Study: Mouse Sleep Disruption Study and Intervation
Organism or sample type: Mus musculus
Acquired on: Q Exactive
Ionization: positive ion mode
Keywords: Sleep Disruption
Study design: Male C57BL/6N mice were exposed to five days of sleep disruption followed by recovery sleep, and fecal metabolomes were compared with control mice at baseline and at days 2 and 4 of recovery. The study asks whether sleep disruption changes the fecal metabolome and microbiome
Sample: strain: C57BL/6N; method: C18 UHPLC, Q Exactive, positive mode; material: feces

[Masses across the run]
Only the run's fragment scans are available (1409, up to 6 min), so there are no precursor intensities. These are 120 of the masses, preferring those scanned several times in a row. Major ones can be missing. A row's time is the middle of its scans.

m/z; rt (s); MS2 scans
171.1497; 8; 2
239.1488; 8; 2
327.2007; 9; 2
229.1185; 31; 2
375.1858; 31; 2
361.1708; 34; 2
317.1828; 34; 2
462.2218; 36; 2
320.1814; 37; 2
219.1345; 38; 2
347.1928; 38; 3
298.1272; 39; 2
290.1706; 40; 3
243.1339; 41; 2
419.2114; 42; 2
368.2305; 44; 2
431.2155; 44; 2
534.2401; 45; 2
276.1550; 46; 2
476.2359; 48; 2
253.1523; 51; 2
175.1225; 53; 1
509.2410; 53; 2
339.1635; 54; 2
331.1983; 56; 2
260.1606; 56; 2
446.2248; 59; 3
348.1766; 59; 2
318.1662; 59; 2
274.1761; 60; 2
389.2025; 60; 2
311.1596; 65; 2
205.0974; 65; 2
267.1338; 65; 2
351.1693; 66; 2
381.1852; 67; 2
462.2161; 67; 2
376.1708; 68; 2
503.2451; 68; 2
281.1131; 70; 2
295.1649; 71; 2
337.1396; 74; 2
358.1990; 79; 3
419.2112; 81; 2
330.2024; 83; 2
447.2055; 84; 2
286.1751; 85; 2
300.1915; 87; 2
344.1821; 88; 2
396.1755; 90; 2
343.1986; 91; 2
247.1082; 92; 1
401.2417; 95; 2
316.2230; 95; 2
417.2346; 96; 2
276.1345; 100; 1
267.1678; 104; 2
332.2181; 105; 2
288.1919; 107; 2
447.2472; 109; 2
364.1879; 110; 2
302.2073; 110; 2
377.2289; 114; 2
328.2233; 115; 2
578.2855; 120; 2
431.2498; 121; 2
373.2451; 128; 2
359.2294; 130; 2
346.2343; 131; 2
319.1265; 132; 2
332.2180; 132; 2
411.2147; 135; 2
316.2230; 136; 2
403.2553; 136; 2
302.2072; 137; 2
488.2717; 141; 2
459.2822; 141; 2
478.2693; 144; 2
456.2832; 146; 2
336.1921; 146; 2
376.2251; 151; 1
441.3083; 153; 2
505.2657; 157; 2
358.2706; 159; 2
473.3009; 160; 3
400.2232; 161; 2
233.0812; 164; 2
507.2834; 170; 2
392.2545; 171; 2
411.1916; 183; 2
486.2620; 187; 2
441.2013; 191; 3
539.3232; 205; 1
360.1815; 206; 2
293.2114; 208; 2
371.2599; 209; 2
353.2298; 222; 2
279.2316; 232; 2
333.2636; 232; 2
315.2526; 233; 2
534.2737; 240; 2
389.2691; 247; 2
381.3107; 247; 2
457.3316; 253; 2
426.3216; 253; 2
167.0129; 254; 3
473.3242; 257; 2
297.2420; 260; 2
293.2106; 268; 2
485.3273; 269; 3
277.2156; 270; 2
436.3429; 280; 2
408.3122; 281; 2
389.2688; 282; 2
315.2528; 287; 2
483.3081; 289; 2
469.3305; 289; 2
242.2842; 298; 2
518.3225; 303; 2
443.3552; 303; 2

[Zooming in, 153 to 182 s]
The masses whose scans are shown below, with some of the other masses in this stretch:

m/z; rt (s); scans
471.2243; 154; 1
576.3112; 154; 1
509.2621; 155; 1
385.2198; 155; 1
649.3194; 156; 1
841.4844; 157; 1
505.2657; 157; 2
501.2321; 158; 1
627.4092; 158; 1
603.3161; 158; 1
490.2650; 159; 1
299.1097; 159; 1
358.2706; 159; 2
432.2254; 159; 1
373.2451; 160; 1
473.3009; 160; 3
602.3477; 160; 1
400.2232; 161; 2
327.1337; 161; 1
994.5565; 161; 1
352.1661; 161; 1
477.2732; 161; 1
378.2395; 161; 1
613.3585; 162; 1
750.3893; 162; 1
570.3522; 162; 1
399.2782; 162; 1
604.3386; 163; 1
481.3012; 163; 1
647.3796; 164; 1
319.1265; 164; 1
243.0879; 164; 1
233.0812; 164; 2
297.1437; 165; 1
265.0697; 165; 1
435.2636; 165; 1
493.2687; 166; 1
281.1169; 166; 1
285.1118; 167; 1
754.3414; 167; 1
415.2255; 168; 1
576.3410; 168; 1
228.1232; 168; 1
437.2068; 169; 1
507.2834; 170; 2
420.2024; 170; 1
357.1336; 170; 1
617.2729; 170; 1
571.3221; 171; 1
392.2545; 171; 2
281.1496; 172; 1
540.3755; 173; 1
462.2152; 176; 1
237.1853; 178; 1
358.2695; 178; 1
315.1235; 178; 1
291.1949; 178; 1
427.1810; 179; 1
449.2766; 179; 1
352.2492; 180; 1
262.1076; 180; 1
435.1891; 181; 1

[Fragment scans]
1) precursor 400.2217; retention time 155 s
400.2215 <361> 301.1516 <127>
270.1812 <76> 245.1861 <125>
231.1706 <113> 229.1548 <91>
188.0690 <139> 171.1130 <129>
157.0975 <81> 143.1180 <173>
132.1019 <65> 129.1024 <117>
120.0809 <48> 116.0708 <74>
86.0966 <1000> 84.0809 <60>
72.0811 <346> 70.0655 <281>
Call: Tentatively Val-Ile-Phe, CCC(C)C(NC(=O)C(N)C(C)C)C(=O)NC(Cc1ccccc1)C(=O)O or a related isomer (C20H31N3O4, [M+Na]+). Another ion of the same compound would help confirm this.

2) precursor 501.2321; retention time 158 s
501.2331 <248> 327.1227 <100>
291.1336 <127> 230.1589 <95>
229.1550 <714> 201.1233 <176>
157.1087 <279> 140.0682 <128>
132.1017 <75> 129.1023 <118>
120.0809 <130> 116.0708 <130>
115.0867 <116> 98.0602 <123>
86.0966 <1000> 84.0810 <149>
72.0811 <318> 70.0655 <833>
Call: Fragments with one fitting formula: 116.0708 C5H10NO2+, 86.0966 C5H12N+, 84.0810 C5H10N+, 72.0811 C4H10N+, 70.0655 C4H8N+. Commonly read as 86.0966 (leucine or isoleucine immonium), 70.0655 (proline immonium), though other structures fit.

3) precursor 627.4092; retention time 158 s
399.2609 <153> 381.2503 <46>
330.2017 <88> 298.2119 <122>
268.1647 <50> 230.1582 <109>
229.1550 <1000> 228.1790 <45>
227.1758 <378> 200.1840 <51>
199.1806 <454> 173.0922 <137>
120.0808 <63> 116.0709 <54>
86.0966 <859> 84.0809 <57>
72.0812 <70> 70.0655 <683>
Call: Peaks explained: 229.1550 C11H21N2O3+, 86.0966 C5H12N+. Tentative composition C30H55N6O8+.

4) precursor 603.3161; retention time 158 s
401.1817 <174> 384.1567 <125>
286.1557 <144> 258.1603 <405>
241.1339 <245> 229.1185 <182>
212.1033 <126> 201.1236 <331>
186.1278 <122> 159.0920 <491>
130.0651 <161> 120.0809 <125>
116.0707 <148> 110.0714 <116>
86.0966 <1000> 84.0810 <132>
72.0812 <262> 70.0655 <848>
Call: Tentative composition C29H43N6O8+. This scan alone may not settle the call.

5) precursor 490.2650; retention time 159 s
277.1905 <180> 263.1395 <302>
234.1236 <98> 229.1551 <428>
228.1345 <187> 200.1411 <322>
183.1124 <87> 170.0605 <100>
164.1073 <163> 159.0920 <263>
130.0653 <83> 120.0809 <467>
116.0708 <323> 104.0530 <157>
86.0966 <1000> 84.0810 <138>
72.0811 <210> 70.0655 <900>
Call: Ion C24H36N5O6+, likely [M+H]+ of C24H35N5O6; structure open. This scan alone may not settle the call.
Chance of each structure for C24H35N5O6 [M+H]+: 14% CCC(C)C(NC(=O)C(N)CC(N)=O)C(=O)N1CCCC1C(=O)NC(Cc1ccccc1)C(=O)O (in silico); 86% something else

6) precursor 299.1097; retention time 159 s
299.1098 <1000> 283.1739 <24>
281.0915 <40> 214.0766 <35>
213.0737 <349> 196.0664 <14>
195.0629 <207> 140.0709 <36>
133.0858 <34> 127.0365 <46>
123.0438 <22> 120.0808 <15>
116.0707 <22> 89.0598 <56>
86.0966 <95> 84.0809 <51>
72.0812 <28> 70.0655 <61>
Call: Fragments with one fitting formula: 89.0598 C4H9O2+, 86.0966 C5H12N+, 84.0809 C5H10N+, 72.0812 C4H10N+, 70.0655 C4H8N+. Commonly read as 89.0598 (polyethylene glycol unit), 86.0966 (leucine or isoleucine immonium), 70.0655 (proline immonium), though other structures fit.

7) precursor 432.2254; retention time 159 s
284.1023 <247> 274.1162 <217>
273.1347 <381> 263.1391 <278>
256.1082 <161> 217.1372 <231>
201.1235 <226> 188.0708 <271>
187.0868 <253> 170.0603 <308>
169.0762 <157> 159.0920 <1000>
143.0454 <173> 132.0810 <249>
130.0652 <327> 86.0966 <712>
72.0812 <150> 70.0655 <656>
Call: Assigned ions: 273.1347 C14H17N4O2+, 159.0920 C10H11N2+, 86.0966 C5H12N+, 70.0655 C4H8N+. Tentatively CCC(C)C(NC(=O)C(CC(N)=O)NC(=O)C(N)Cc1c[nH]c2ccccc12)C(=O)O or a related isomer (C21H29N5O5, [M+H]+).

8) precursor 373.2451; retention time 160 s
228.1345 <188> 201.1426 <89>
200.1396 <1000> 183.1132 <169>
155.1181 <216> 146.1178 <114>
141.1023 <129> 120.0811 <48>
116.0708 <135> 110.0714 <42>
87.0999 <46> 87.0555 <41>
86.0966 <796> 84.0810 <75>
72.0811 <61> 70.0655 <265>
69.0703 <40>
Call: Fragment formulas: 200.1396 C9H18N3O2+, 86.0966 C5H12N+, 70.0655 C4H8N+. Tentative composition C17H33N4O5+.

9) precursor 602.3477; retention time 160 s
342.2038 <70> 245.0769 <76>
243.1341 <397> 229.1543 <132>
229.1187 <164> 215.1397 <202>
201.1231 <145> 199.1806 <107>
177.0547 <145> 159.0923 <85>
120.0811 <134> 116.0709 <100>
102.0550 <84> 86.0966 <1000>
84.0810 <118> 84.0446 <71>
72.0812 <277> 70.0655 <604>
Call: Fragments with one fitting formula: 116.0709 C5H10NO2+, 86.0966 C5H12N+, 84.0810 C5H10N+, 72.0812 C4H10N+, 70.0655 C4H8N+. Commonly read as 86.0966 (leucine or isoleucine immonium), 70.0655 (proline immonium), though other structures fit.

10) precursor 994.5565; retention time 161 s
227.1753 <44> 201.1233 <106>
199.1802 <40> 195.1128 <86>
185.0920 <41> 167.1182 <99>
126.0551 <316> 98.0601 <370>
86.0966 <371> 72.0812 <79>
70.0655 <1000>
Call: Fragments with one fitting formula: 86.0966 C5H12N+, 72.0812 C4H10N+, 70.0655 C4H8N+. Commonly read as 86.0966 (leucine or isoleucine immonium), 70.0655 (proline immonium), though other structures fit.

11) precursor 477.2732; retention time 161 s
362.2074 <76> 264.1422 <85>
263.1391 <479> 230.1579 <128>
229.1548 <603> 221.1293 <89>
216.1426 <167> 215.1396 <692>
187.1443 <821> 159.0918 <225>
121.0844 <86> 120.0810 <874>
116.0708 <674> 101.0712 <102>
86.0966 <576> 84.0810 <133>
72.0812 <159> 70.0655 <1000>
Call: Fragments with one fitting formula: 159.0918 C10H11N2+, 116.0708 C5H10NO2+, 86.0966 C5H12N+, 72.0812 C4H10N+, 70.0655 C4H8N+. Commonly read as 159.0918 (tryptophan immonium), 86.0966 (leucine or isoleucine immonium), 70.0655 (proline immonium), though other structures fit.

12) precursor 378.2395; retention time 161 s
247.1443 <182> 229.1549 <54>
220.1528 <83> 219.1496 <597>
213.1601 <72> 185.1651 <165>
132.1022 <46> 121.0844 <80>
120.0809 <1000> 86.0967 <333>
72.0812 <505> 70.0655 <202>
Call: Appears at about the same time as scan 1, and the two masses fit one molecule, C20H31N3O4, as [M+Na]+ there and [M+H]+ here. Going by this scan only: Fragment formulas: 219.1496 C13H19N2O+, 86.0967 C5H12N+, 72.0812 C4H10N+. Tentatively Phe-Leu-Val, CC(C)CC(NC(=O)C(N)Cc1ccccc1)C(=O)NC(C(=O)O)C(C)C or a related isomer (C20H31N3O4, [M+H]+).

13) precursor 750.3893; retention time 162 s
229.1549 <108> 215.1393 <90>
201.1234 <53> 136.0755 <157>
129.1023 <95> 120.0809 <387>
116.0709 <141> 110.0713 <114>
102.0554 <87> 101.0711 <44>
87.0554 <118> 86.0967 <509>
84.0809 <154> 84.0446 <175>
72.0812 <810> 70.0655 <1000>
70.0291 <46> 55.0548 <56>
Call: Fragments with one fitting formula: 86.0967 C5H12N+, 84.0809 C5H10N+, 84.0446 C4H6NO+, 72.0812 C4H10N+, 70.0655 C4H8N+. Commonly read as 86.0967 (leucine or isoleucine immonium), 84.0809 (lysine or pipecolate immonium), 84.0446 (glutamate or glutamine fragment), though other structures fit.

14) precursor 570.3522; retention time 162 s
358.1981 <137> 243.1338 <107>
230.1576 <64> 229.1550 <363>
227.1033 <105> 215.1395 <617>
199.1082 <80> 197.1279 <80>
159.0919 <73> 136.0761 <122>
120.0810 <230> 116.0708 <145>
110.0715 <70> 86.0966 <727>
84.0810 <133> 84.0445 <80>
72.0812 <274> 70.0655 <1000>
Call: Tentative composition C27H48N5O8+. This scan alone may not settle the call.

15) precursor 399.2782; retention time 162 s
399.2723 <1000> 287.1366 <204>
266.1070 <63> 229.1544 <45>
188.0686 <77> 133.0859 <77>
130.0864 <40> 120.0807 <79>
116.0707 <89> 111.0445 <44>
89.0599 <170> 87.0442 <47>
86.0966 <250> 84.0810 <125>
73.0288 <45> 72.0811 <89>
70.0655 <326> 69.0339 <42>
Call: Fragments with one fitting formula: 89.0599 C4H9O2+, 86.0966 C5H12N+, 84.0810 C5H10N+, 72.0811 C4H10N+, 70.0655 C4H8N+. Commonly read as 89.0599 (polyethylene glycol unit), 86.0966 (leucine or isoleucine immonium), 84.0810 (lysine or pipecolate immonium), though other structures fit.

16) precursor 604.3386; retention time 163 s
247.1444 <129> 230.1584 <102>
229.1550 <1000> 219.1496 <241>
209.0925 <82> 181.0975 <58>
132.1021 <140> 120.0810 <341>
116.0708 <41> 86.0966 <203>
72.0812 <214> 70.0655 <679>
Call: Ion C30H46N5O8+, likely [M+H]+ of C30H45N5O8; structure open. Class: Polypeptides.

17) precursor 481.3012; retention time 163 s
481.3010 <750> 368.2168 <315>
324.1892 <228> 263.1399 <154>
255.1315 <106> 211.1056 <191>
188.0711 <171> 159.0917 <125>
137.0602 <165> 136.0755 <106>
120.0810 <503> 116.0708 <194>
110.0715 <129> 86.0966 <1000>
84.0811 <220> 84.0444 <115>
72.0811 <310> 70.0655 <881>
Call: Ion C22H42N4NaO6+, likely [M+Na]+ of C22H42N4O6; structure open. Another ion of the same compound would help confirm this.

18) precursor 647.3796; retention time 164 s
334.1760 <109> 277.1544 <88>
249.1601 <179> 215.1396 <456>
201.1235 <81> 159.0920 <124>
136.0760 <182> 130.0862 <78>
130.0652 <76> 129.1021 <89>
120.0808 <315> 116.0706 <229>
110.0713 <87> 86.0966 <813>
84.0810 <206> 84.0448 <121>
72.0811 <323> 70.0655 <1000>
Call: Fragments with one fitting formula: 116.0706 C5H10NO2+, 86.0966 C5H12N+, 84.0810 C5H10N+, 72.0811 C4H10N+, 70.0655 C4H8N+. Commonly read as 86.0966 (leucine or isoleucine immonium), 84.0810 (lysine or pipecolate immonium), 70.0655 (proline immonium), though other structures fit.

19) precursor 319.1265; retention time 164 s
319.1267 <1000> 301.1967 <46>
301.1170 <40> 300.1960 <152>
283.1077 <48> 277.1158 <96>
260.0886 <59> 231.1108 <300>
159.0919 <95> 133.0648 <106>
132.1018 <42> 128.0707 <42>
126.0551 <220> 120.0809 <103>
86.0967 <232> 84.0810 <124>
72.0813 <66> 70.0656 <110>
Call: Neutral losses: H2O to 301.1170, C2H2O to 277.1158. Fragment formulas: 231.1108 C11H16N2NaO2+, 126.0551 C6H8NO2+, 86.0967 C5H12N+. Ion C14H20N2NaO5+, likely [M+Na]+ of C14H20N2O5; structure open.

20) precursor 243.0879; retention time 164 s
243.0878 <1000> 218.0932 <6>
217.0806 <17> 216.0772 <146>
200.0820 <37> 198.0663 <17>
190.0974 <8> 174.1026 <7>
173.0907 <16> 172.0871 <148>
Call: Neutral losses: CHN (hydrogen cyanide) to 216.0772. lumichrome, C12H10N4O2, [M+H]+, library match (level 2). SMILES Cc1cc2nc3[nH]c(=O)[nH]c(=O)c3nc2cc1C

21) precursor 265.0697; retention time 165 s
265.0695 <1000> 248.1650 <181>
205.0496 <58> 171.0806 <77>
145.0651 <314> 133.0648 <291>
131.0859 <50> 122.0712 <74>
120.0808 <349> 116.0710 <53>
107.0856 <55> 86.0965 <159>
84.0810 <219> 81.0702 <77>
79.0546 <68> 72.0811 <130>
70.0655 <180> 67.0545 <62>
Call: Comes out with scan 20, and together they fit one molecule, C12H10N4O2, as [M+H]+ there and [M+Na]+ here. That would make the ion C12H10N4NaO2+.

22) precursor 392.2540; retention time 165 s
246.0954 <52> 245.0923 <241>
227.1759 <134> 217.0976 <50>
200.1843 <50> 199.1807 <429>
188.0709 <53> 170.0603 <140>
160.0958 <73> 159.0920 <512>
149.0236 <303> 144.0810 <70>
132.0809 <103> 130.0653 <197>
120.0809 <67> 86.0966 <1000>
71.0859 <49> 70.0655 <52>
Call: Peaks explained: 199.1807 C11H23N2O+, 170.0603 C11H8NO+, 159.0920 C10H11N2+, 149.0236 C8H5O3+, 130.0653 C9H8N+, 86.0966 C5H12N+. Tentatively Leu-Leu-Phe, CC(C)CC(N)C(=O)NC(CC(C)C)C(=O)NC(Cc1ccccc1)C(=O)O or a related isomer (C21H33N3O4, [M+H]+). Class: Polypeptides.
Chance of each structure for C21H33N3O4 [M+H]+: 10% Leu-Leu-Phe, CC(C)CC(N)C(=O)NC(CC(C)C)C(=O)NC(Cc1ccccc1)C(=O)O; 4% Leu-Ile-Phe, CCC(C)C(NC(=O)C(N)CC(C)C)C(=O)NC(Cc1ccccc1)C(=O)O; 86% something else

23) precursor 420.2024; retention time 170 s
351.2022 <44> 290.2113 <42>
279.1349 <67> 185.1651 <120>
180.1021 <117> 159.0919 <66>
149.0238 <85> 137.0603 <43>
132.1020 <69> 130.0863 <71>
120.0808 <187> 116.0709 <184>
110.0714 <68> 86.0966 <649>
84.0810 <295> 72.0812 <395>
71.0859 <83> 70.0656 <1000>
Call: Tentative composition C22H30NO7+. This spectrum alone may not be enough to confirm it.
Chance of each structure for C22H29NO7 [M+H]+: 27% O=C(O)C1OC(Oc2ccc3c(c2)C24CCCCC2C(C3)NCC4)C(O)C(O)C1O; 3% O=C(O)C1OC(Oc2ccc3c(c2)C24CCNC(CC2)CC4CC3)C(O)C(O)C1O; 70% something else

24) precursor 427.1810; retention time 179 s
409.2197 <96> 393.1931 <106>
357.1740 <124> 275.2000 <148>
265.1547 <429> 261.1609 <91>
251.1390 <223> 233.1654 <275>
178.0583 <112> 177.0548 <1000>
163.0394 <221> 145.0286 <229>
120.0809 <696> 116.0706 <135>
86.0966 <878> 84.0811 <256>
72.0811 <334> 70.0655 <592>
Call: Neutral losses: H2S to 393.1931. Fragments with one fitting formula: 116.0706 C5H10NO2+, 86.0966 C5H12N+, 84.0811 C5H10N+, 72.0811 C4H10N+, 70.0655 C4H8N+. Commonly read as 86.0966 (leucine or isoleucine immonium), 84.0811 (lysine or pipecolate immonium), 70.0655 (proline immonium), though other structures fit. Ranked ion formulas (unconfirmed): C22H27N4O3S+ 0.09.

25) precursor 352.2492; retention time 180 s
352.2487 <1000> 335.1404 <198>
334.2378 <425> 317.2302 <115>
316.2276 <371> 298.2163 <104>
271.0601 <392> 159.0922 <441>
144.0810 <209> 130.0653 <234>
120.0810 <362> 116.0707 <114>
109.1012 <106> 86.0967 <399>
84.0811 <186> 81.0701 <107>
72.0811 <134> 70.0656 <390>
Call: Neutral losses: H2O to 334.2378, 2 H2O to 316.2276, 3 H2O to 298.2163. Assigned product ions: 334.2378 C20H32NO3+, 316.2276 C20H30NO2+, 144.0810 C10H10N+, 130.0653 C9H8N+, 86.0967 C5H12N+, 70.0656 C4H8N+. Ion C20H34NO4+, likely [M+H]+ of C20H33NO4; structure open.

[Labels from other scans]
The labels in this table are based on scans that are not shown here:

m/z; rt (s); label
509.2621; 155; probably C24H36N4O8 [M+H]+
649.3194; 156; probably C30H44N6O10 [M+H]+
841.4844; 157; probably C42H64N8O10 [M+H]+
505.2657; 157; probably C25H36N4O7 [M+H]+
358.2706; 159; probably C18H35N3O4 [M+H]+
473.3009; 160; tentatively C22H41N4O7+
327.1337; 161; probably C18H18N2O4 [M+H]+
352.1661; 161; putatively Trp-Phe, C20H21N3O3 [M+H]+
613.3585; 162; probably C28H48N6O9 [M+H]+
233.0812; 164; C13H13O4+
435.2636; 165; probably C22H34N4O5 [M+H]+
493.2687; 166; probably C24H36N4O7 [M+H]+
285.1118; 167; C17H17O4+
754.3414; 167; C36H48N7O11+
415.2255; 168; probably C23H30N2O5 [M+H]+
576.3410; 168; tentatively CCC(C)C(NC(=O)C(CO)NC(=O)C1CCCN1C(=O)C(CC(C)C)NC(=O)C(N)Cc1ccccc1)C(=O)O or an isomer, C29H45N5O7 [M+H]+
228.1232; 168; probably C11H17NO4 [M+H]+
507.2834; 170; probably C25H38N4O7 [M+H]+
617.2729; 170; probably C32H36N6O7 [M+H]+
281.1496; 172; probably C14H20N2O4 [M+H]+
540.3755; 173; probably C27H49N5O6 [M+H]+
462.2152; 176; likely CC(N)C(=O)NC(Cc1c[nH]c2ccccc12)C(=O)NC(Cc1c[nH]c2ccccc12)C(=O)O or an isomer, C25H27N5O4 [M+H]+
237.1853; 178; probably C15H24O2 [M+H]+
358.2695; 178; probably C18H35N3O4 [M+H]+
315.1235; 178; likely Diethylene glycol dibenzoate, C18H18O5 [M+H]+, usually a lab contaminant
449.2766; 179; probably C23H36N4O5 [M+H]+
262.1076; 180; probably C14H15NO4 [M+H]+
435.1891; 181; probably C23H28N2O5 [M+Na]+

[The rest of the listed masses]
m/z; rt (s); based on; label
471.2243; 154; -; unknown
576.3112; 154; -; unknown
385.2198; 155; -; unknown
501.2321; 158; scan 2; unknown
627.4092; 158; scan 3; tentatively C30H55N6O8+
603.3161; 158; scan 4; tentatively C29H43N6O8+
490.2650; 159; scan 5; probably C24H35N5O6 [M+H]+
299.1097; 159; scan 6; unknown
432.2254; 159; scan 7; tentatively CCC(C)C(NC(=O)C(CC(N)=O)NC(=O)C(N)Cc1c[nH]c2ccccc12)C(=O)O or an isomer, C21H29N5O5 [M+H]+
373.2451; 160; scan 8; tentatively C17H33N4O5+
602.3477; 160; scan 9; unknown
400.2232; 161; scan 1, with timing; tentatively Val-Ile-Phe or an isomer, C20H31N3O4 [M+Na]+, though it may just be [M+Na]+ of the molecule that gives 378.2395 (tentatively Phe-Leu-Val or an isomer)
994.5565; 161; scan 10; unknown
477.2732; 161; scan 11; unknown
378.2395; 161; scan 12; tentatively Phe-Leu-Val or an isomer, C20H31N3O4 [M+H]+
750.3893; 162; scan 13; unknown
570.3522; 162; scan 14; tentatively C27H48N5O8+
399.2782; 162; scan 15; unknown
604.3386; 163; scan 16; probably C30H45N5O8 [M+H]+
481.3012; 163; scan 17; probably C22H42N4O6 [M+Na]+
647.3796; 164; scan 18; unknown
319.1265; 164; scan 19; probably C14H20N2O5 [M+Na]+
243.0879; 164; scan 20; putatively lumichrome, C12H10N4O2 [M+H]+
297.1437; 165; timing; probably [M+H]+ of the molecule that gives 319.1265 (C14H20N2O5)
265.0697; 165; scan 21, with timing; probably [M+Na]+ of the molecule that gives 243.0879 (putatively lumichrome)
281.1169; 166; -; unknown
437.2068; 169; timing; probably [M+Na]+ of the molecule that gives 415.2255 (C23H30N2O5)
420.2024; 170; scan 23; tentatively C22H30NO7+
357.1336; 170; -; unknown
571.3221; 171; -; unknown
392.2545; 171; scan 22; tentatively Leu-Leu-Phe or an isomer, C21H33N3O4 [M+H]+
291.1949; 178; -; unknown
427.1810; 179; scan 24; unknown
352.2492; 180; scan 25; probably C20H33NO4 [M+H]+

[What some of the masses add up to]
- At 164 s, 2 masses probably come from one molecule, C14H20N2O5: 319.1265 [M+Na]+ and 297.1437 [M+H]+.
- At 164 s, 2 masses probably come from one molecule, putatively lumichrome (C12H10N4O2): 243.0879 [M+H]+ and 265.0697 [M+Na]+.
- At 168 s, 2 masses probably come from one molecule, C23H30N2O5: 415.2255 [M+H]+ and 437.2068 [M+Na]+.